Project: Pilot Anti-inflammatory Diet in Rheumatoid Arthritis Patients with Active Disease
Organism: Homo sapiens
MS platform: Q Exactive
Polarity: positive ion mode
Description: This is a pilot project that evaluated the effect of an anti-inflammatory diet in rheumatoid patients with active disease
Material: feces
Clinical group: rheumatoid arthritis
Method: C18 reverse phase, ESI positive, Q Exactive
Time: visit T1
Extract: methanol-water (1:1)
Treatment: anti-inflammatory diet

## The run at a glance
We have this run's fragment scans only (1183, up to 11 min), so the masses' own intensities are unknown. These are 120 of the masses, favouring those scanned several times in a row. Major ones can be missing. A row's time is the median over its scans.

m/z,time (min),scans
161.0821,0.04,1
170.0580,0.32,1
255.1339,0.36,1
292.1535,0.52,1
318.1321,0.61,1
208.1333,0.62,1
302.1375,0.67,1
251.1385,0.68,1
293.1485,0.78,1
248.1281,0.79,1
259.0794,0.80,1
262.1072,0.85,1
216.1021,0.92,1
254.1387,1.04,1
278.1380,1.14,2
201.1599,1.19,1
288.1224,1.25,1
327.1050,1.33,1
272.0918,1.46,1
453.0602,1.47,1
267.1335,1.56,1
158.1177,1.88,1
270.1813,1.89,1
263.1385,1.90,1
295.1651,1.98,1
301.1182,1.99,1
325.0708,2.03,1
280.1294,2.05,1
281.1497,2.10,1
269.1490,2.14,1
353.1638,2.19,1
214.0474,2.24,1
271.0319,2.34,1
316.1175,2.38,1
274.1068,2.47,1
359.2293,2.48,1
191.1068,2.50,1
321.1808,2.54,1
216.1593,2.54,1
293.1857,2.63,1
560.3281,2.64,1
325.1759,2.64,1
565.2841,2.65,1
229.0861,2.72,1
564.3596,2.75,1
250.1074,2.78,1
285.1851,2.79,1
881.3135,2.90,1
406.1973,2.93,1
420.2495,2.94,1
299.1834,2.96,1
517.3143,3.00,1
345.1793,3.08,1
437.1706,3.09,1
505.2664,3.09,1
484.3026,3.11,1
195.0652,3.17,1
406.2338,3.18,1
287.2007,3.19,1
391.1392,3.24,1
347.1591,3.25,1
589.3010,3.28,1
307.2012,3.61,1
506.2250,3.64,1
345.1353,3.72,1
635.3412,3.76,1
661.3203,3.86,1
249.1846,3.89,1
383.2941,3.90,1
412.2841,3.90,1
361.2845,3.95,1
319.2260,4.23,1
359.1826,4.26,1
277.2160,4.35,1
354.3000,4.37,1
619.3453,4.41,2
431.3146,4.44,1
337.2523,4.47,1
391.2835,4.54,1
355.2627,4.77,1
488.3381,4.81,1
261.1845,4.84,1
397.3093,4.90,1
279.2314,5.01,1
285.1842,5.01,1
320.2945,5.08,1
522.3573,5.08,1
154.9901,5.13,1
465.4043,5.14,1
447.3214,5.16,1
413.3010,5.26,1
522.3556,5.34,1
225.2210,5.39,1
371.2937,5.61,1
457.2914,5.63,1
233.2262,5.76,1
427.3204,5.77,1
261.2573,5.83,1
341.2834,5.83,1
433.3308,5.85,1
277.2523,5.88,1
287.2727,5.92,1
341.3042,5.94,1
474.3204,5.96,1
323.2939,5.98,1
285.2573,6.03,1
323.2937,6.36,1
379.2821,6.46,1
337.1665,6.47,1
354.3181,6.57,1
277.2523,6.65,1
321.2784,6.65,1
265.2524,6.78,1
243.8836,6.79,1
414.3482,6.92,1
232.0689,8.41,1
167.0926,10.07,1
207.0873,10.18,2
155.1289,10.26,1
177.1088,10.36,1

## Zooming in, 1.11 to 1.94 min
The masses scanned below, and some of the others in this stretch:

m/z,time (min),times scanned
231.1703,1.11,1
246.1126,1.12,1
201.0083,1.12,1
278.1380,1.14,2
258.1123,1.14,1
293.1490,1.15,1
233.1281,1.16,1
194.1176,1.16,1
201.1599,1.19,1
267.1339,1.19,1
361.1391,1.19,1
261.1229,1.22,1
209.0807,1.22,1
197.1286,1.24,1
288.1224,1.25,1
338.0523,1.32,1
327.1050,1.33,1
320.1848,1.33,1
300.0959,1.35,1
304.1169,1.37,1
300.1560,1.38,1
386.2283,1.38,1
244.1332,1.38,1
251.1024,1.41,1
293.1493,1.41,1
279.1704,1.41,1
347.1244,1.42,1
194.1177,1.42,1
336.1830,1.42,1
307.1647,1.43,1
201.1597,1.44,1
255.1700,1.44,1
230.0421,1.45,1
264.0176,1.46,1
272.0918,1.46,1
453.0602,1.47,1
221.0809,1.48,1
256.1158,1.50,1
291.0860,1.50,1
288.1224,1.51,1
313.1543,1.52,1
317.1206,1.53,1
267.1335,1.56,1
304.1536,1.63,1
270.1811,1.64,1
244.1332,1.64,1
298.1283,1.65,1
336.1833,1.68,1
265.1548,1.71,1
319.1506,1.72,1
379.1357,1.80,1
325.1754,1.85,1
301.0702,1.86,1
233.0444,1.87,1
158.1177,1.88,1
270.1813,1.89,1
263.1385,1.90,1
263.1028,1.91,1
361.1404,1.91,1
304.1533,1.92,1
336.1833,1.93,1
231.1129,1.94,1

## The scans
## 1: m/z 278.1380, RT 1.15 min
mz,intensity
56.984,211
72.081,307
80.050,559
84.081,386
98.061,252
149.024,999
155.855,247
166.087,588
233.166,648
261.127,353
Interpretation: Low-mass fragments fit 98.061 C5H8NO+, 84.081 C5H10N+, 80.050 C5H6N+, 72.081 C4H10N+. Possible markers: 84.081 (lysine or pipecolate immonium).

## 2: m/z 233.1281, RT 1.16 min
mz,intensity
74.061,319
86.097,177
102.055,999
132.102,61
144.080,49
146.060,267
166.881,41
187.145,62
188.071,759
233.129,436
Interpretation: Ion formula C13H17N2O2+; adduct and structure open. Estimated probability 1.00.

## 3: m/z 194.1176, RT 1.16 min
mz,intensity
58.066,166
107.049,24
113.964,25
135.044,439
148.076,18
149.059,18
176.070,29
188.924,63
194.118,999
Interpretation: Losses from the precursor: C3H9N to 135.044. Assigned product ions: 135.044 C8H7O2+, 58.066 C3H8N+. Tentatively (4-carboxyphenyl)methyl-trimethylazanium, C[N+](C)(C)Cc1ccc(C(=O)O)cc1 (C11H16NO2, [M]+). Estimated probability 0.56.
Ranked candidates for C11H16NO2 [M]+: (4-carboxyphenyl)methyl-trimethylazanium, C[N+](C)(C)Cc1ccc(C(=O)O)cc1 56% | (3-carboxyphenyl)methyl-trimethylazanium, C[N+](C)(C)Cc1cccc(C(=O)O)c1 6% | not listed 38%

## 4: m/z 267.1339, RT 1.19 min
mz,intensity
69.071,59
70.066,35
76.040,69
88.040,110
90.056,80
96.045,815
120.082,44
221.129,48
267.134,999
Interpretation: C13H19N2O4+; most likely C13H18N2O4 as [M+H]+. No structure assigned. Estimated probability 0.79.

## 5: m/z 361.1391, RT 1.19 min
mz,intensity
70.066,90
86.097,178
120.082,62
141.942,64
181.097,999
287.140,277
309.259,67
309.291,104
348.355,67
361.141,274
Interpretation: Losses from the precursor: C2H2O3 to 287.140. Peaks explained: 287.140 C16H19N2O3+, 181.097 C9H13N2O2+, 86.097 C5H12N+. C18H21N2O6+; most likely C18H20N2O6 as [M+H]+. No structure assigned. Estimated probability 0.82.

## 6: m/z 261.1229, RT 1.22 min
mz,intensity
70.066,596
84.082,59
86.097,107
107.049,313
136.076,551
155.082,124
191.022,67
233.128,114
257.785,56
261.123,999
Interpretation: C14H16N2O3, [M+H]+: cyclo(tyrosyl-prolyl) or an isomer (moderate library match). C(c1ccc(O)cc1)C1N=C(O)C2CCCN2C1=O

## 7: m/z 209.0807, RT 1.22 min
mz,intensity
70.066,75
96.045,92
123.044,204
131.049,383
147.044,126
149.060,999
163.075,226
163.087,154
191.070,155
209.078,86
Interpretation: Ion formula C11H13O4+; adduct and structure open. Estimated probability 1.00.

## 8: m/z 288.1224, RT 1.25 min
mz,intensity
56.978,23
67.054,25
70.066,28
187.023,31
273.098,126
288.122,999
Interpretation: Low-mass fragments fit 70.066 C4H8N+, 67.054 C5H7+. Possible markers: 70.066 (proline immonium).

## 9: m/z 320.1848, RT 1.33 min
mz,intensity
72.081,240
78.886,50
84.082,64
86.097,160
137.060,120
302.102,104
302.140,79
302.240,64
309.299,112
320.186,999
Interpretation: Assigned product ions: 137.060 C8H9O2+, 86.097 C5H12N+, 84.082 C5H10N+, 72.081 C4H10N+. Tentative composition C18H26NO4+. Estimated probability 0.86.

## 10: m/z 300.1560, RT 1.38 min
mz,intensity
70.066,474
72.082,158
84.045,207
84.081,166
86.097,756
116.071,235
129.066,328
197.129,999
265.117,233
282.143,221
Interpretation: C13H22N3O5+; most likely C13H21N3O5 as [M+H]+. No structure assigned. Estimated probability 0.76.

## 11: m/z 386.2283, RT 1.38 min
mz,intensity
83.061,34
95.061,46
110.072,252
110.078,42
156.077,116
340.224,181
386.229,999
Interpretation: Tentative composition C18H32N3O6+. Estimated probability 0.89.

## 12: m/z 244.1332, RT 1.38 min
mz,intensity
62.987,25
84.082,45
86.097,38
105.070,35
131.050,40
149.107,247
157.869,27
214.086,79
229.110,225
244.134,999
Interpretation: Ion formula C15H18NO2+; adduct and structure open. A better scan would help confirm this. Estimated probability 0.94.
Ranked candidates for C15H17NO2 [M+H]+: 4-methoxy-N-(4-methoxyphenyl)-N-methylaniline, COc1ccc(N(C)c2ccc(OC)cc2)cc1 14% | not listed 86%

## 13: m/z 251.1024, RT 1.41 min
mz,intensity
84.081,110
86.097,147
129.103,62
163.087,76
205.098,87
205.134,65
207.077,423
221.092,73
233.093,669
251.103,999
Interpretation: Ion formula C12H15N2O4+; adduct and structure open. Estimated probability 0.99.

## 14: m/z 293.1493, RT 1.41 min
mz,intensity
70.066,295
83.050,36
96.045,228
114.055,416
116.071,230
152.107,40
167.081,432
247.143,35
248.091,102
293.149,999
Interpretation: Fragments: 167.081 C8H11N2O2+, 114.055 C5H8NO2+. Ion formula C15H21N2O4+; adduct and structure open. Estimated probability 0.99.
Ranked candidates for C15H20N2O4 [M+H]+: O=C(O)C1CCCN1C(=O)CCCCn1ccccc1=O 18% | not listed 82%

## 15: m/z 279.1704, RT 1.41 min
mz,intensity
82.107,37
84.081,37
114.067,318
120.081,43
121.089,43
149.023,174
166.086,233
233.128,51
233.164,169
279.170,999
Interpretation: Losses from the precursor: CH2O2 to 233.164. Tentative composition C15H23N2O3+. A better scan would help confirm this. Estimated probability 0.78.

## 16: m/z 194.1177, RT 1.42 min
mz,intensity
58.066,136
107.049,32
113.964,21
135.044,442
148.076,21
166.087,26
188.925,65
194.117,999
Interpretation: Losses from the precursor: C3H9N to 135.044. Tentatively (4-carboxyphenyl)methyl-trimethylazanium, C[N+](C)(C)Cc1ccc(C(=O)O)cc1 (C11H16NO2, [M]+). Estimated probability 0.57.
Ranked candidates for C11H16NO2 [M]+: (4-carboxyphenyl)methyl-trimethylazanium, C[N+](C)(C)Cc1ccc(C(=O)O)cc1 57% | (3-carboxyphenyl)methyl-trimethylazanium, C[N+](C)(C)Cc1cccc(C(=O)O)c1 6% | not listed 37%

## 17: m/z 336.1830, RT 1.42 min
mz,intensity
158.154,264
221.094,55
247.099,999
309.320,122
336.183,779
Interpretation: [M+H]+ of C18H26ClN3O: Hydroxychloroquine, CCN(CCO)CCCC(C)Nc1ccnc2cc(Cl)ccc12. Estimated probability 0.90.
Ranked candidates for C18H26ClN3O [M+H]+: Hydroxychloroquine, CCN(CCO)CCCC(C)Nc1ccnc2cc(Cl)ccc12 90% | not listed 10%

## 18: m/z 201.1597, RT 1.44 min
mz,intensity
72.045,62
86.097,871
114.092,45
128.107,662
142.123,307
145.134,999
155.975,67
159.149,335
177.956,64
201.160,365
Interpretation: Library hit: C(=O)(CC)NCCCCCNC(C)=O; C10H20N2O2; [M+H]+. A positional isomer or stereoisomer could give the same spectrum.

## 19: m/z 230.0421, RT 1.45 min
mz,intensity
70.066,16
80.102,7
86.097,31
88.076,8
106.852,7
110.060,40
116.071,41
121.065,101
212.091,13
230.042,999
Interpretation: C10H9NNaO4+; most likely C10H9NO4 as [M+Na]+. No structure assigned. Another ion of the same compound would help confirm this. Estimated probability 0.91.

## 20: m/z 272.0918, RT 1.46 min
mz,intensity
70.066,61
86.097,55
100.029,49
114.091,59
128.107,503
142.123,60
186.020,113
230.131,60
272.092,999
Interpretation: Tentative composition C15H14NO4+. This spectrum alone may not be enough to confirm it.

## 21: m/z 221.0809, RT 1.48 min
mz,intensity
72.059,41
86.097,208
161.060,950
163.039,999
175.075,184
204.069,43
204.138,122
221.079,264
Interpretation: Losses from the precursor: C2H4O2 to 161.060. Low-mass fragments fit 86.097 C5H12N+. Possible markers: 86.097 (leucine or isoleucine immonium).

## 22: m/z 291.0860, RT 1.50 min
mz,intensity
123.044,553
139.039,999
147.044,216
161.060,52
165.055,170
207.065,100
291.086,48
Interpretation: Fragment formulas: 147.044 C9H7O2+, 139.039 C7H7O3+, 123.044 C7H7O2+. [M+H]+ of epicatechin (C15H14O6); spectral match. Oc1cc(O)c2c(c1)OC(c1ccc(O)c(O)c1)C(O)C2 The spectrum does not separate it from 3`,4,4`,5,7-Pentahydroxyflavan (Oc1cc(O)c2c(c1)OC(c1ccc(O)c(O)c1)CC2O).

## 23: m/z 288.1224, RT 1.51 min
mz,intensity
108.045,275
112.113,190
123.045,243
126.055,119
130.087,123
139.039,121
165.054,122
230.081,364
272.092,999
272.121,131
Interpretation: Assigned product ions: 272.092 C15H14NO4+, 230.081 C13H12NO3+. Tentative composition C16H18NO4+. Estimated probability 0.74.

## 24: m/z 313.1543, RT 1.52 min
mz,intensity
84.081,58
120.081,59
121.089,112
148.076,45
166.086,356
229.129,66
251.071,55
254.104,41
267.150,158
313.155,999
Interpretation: Assigned ions: 267.150 C17H19N2O+, 166.086 C9H12NO2+. C18H21N2O3+; most likely C18H20N2O3 as [M+H]+. No structure assigned. Estimated probability 0.93.
Ranked candidates for C18H20N2O3 [M+H]+: Phe-Phe, NC(Cc1ccccc1)C(=O)NC(Cc1ccccc1)C(=O)O 14% | not listed 86%

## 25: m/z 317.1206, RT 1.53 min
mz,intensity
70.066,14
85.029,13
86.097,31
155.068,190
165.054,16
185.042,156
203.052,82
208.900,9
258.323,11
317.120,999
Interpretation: Losses from the precursor: C6H10O5 to 155.068. Low-mass fragments fit 86.097 C5H12N+, 85.029 C4H5O2+, 70.066 C4H8N+. Possible markers: 86.097 (leucine or isoleucine immonium).

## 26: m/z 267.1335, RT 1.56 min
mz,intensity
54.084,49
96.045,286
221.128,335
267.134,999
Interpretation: Losses from the precursor: CH2O2 to 221.128. Assigned product ions: 221.128 C12H17N2O2+, 96.045 C5H6NO+. Tentative composition C13H19N2O4+. Estimated probability 0.68.
Ranked candidates for C13H18N2O4 [M+H]+: O=C(O)CCCCCCNC(=O)c1cncc(O)c1 7% | COc1cc(OC)nc(C2CCCCC2C(=O)O)n1 3% | not listed 90%

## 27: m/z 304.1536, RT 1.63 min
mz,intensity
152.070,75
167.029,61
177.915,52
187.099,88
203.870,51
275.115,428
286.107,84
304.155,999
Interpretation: Tentative formulas, best first: C17H22NO4+ 0.60. Top candidate: [M+H]+ of C17H21NO4.

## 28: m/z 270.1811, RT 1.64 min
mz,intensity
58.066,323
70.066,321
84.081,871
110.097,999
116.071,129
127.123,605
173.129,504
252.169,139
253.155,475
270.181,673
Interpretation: C13H24N3O3+; most likely C13H23N3O3 as [M+H]+. No structure assigned. Estimated probability 0.99. Class: Carboxylic acids and derivatives.

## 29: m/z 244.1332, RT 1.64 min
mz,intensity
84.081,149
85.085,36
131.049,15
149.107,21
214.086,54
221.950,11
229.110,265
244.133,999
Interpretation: Peaks explained: 214.086 C13H12NO2+, 84.081 C5H10N+. Ion formula C15H18NO2+; adduct and structure open. Estimated probability 0.99.
Ranked candidates for C15H17NO2 [M+H]+: 4-methoxy-N-(4-methoxyphenyl)-N-methylaniline, COc1ccc(N(C)c2ccc(OC)cc2)cc1 17% | not listed 83%

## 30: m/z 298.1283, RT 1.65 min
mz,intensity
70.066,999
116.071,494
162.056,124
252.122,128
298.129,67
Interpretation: Losses from the precursor: CH2O2 to 252.122. Assigned ions: 162.056 C9H8NO2+, 116.071 C5H10NO2+, 70.066 C4H8N+. C14H20NO6+; most likely C14H19NO6 as [M+H]+. No structure assigned. Estimated probability 0.87.

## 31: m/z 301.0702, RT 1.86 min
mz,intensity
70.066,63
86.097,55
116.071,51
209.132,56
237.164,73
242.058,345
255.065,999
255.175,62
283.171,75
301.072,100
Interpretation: Ion formula C16H13O6+; adduct and structure open. Estimated probability 0.94.

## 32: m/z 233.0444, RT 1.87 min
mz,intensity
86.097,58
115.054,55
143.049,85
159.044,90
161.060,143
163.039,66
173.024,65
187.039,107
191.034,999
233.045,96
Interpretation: Ion formula C12H9O5+; adduct and structure open. Estimated probability 0.99.

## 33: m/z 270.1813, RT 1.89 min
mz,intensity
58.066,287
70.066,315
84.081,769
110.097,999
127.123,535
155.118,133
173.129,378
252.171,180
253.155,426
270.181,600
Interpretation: Fragments: 110.097 C7H12N+, 84.081 C5H10N+. C13H24N3O3+; most likely C13H23N3O3 as [M+H]+. No structure assigned. Estimated probability 0.99.

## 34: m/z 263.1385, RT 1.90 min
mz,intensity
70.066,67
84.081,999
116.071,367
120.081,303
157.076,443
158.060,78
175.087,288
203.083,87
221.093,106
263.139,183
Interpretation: Tentative composition C14H19N2O3+. Estimated probability 0.55.

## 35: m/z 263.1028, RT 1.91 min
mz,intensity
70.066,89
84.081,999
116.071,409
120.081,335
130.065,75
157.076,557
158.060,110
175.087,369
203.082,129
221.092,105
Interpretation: C13H15N2O4+; most likely C13H14N2O4 as [M+H]+. No structure assigned. Estimated probability 0.94.

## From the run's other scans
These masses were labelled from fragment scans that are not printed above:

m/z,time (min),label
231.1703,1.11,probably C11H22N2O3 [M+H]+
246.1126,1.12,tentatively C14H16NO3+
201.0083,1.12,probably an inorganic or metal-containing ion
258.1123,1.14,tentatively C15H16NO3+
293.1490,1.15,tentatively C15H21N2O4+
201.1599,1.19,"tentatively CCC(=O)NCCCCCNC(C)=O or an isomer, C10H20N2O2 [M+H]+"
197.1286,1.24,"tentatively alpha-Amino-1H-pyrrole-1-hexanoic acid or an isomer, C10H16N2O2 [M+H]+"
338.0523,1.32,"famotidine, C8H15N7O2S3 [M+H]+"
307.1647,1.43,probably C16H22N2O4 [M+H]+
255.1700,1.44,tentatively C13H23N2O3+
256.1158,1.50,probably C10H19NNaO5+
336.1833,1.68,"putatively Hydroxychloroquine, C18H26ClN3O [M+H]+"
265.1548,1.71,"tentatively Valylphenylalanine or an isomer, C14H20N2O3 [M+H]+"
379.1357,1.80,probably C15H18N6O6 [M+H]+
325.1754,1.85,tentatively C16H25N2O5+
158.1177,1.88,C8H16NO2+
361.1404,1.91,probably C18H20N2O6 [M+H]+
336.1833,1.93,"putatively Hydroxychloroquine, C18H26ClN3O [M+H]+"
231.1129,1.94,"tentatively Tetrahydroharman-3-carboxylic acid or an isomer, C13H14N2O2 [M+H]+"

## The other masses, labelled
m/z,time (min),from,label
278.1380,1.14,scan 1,not assigned
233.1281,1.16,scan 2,C13H17N2O2+
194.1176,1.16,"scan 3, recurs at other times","tentatively (4-carboxyphenyl)methyl-trimethylazanium, C11H16NO2 [M]+, usually a lab contaminant (perhaps background, or a peak's tail)"
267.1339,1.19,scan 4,probably C13H18N2O4 [M+H]+
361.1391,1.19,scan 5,probably C18H20N2O6 [M+H]+
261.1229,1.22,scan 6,"tentatively cyclo(tyrosyl-prolyl) or an isomer, C14H16N2O3 [M+H]+"
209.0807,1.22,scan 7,C11H13O4+
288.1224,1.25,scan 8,not assigned
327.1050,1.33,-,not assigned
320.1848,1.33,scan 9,tentatively C18H26NO4+
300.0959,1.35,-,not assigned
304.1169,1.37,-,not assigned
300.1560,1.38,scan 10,probably C13H21N3O5 [M+H]+
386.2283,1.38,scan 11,tentatively C18H32N3O6+
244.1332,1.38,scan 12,probably C15H18NO2+
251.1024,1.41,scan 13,C12H15N2O4+
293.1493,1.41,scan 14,C15H21N2O4+
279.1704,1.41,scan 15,tentatively C15H23N2O3+
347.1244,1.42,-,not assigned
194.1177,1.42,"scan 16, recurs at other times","tentatively (4-carboxyphenyl)methyl-trimethylazanium, C11H16NO2 [M]+, usually a lab contaminant (perhaps background, or a peak's tail)"
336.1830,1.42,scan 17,"Hydroxychloroquine, C18H26ClN3O [M+H]+"
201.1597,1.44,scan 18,"putatively CCC(=O)NCCCCCNC(C)=O, C10H20N2O2 [M+H]+"
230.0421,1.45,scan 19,probably C10H9NO4 [M+Na]+
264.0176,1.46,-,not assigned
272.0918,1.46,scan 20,tentatively C15H14NO4+
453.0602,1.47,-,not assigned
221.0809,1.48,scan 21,not assigned
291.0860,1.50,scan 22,"putatively epicatechin or an isomer, C15H14O6 [M+H]+"
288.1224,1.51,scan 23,tentatively C16H18NO4+
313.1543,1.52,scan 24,probably C18H20N2O3 [M+H]+
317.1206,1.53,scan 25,not assigned
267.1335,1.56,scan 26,tentatively C13H19N2O4+
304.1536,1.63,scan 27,not assigned
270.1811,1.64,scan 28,probably C13H23N3O3 [M+H]+
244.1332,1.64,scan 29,C15H18NO2+
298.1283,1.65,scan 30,probably C14H19NO6 [M+H]+
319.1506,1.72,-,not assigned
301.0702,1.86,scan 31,C16H13O6+
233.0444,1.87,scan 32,C12H9O5+
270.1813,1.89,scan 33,probably C13H23N3O3 [M+H]+
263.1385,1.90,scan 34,tentatively C14H19N2O3+
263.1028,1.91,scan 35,probably C13H14N2O4 [M+H]+
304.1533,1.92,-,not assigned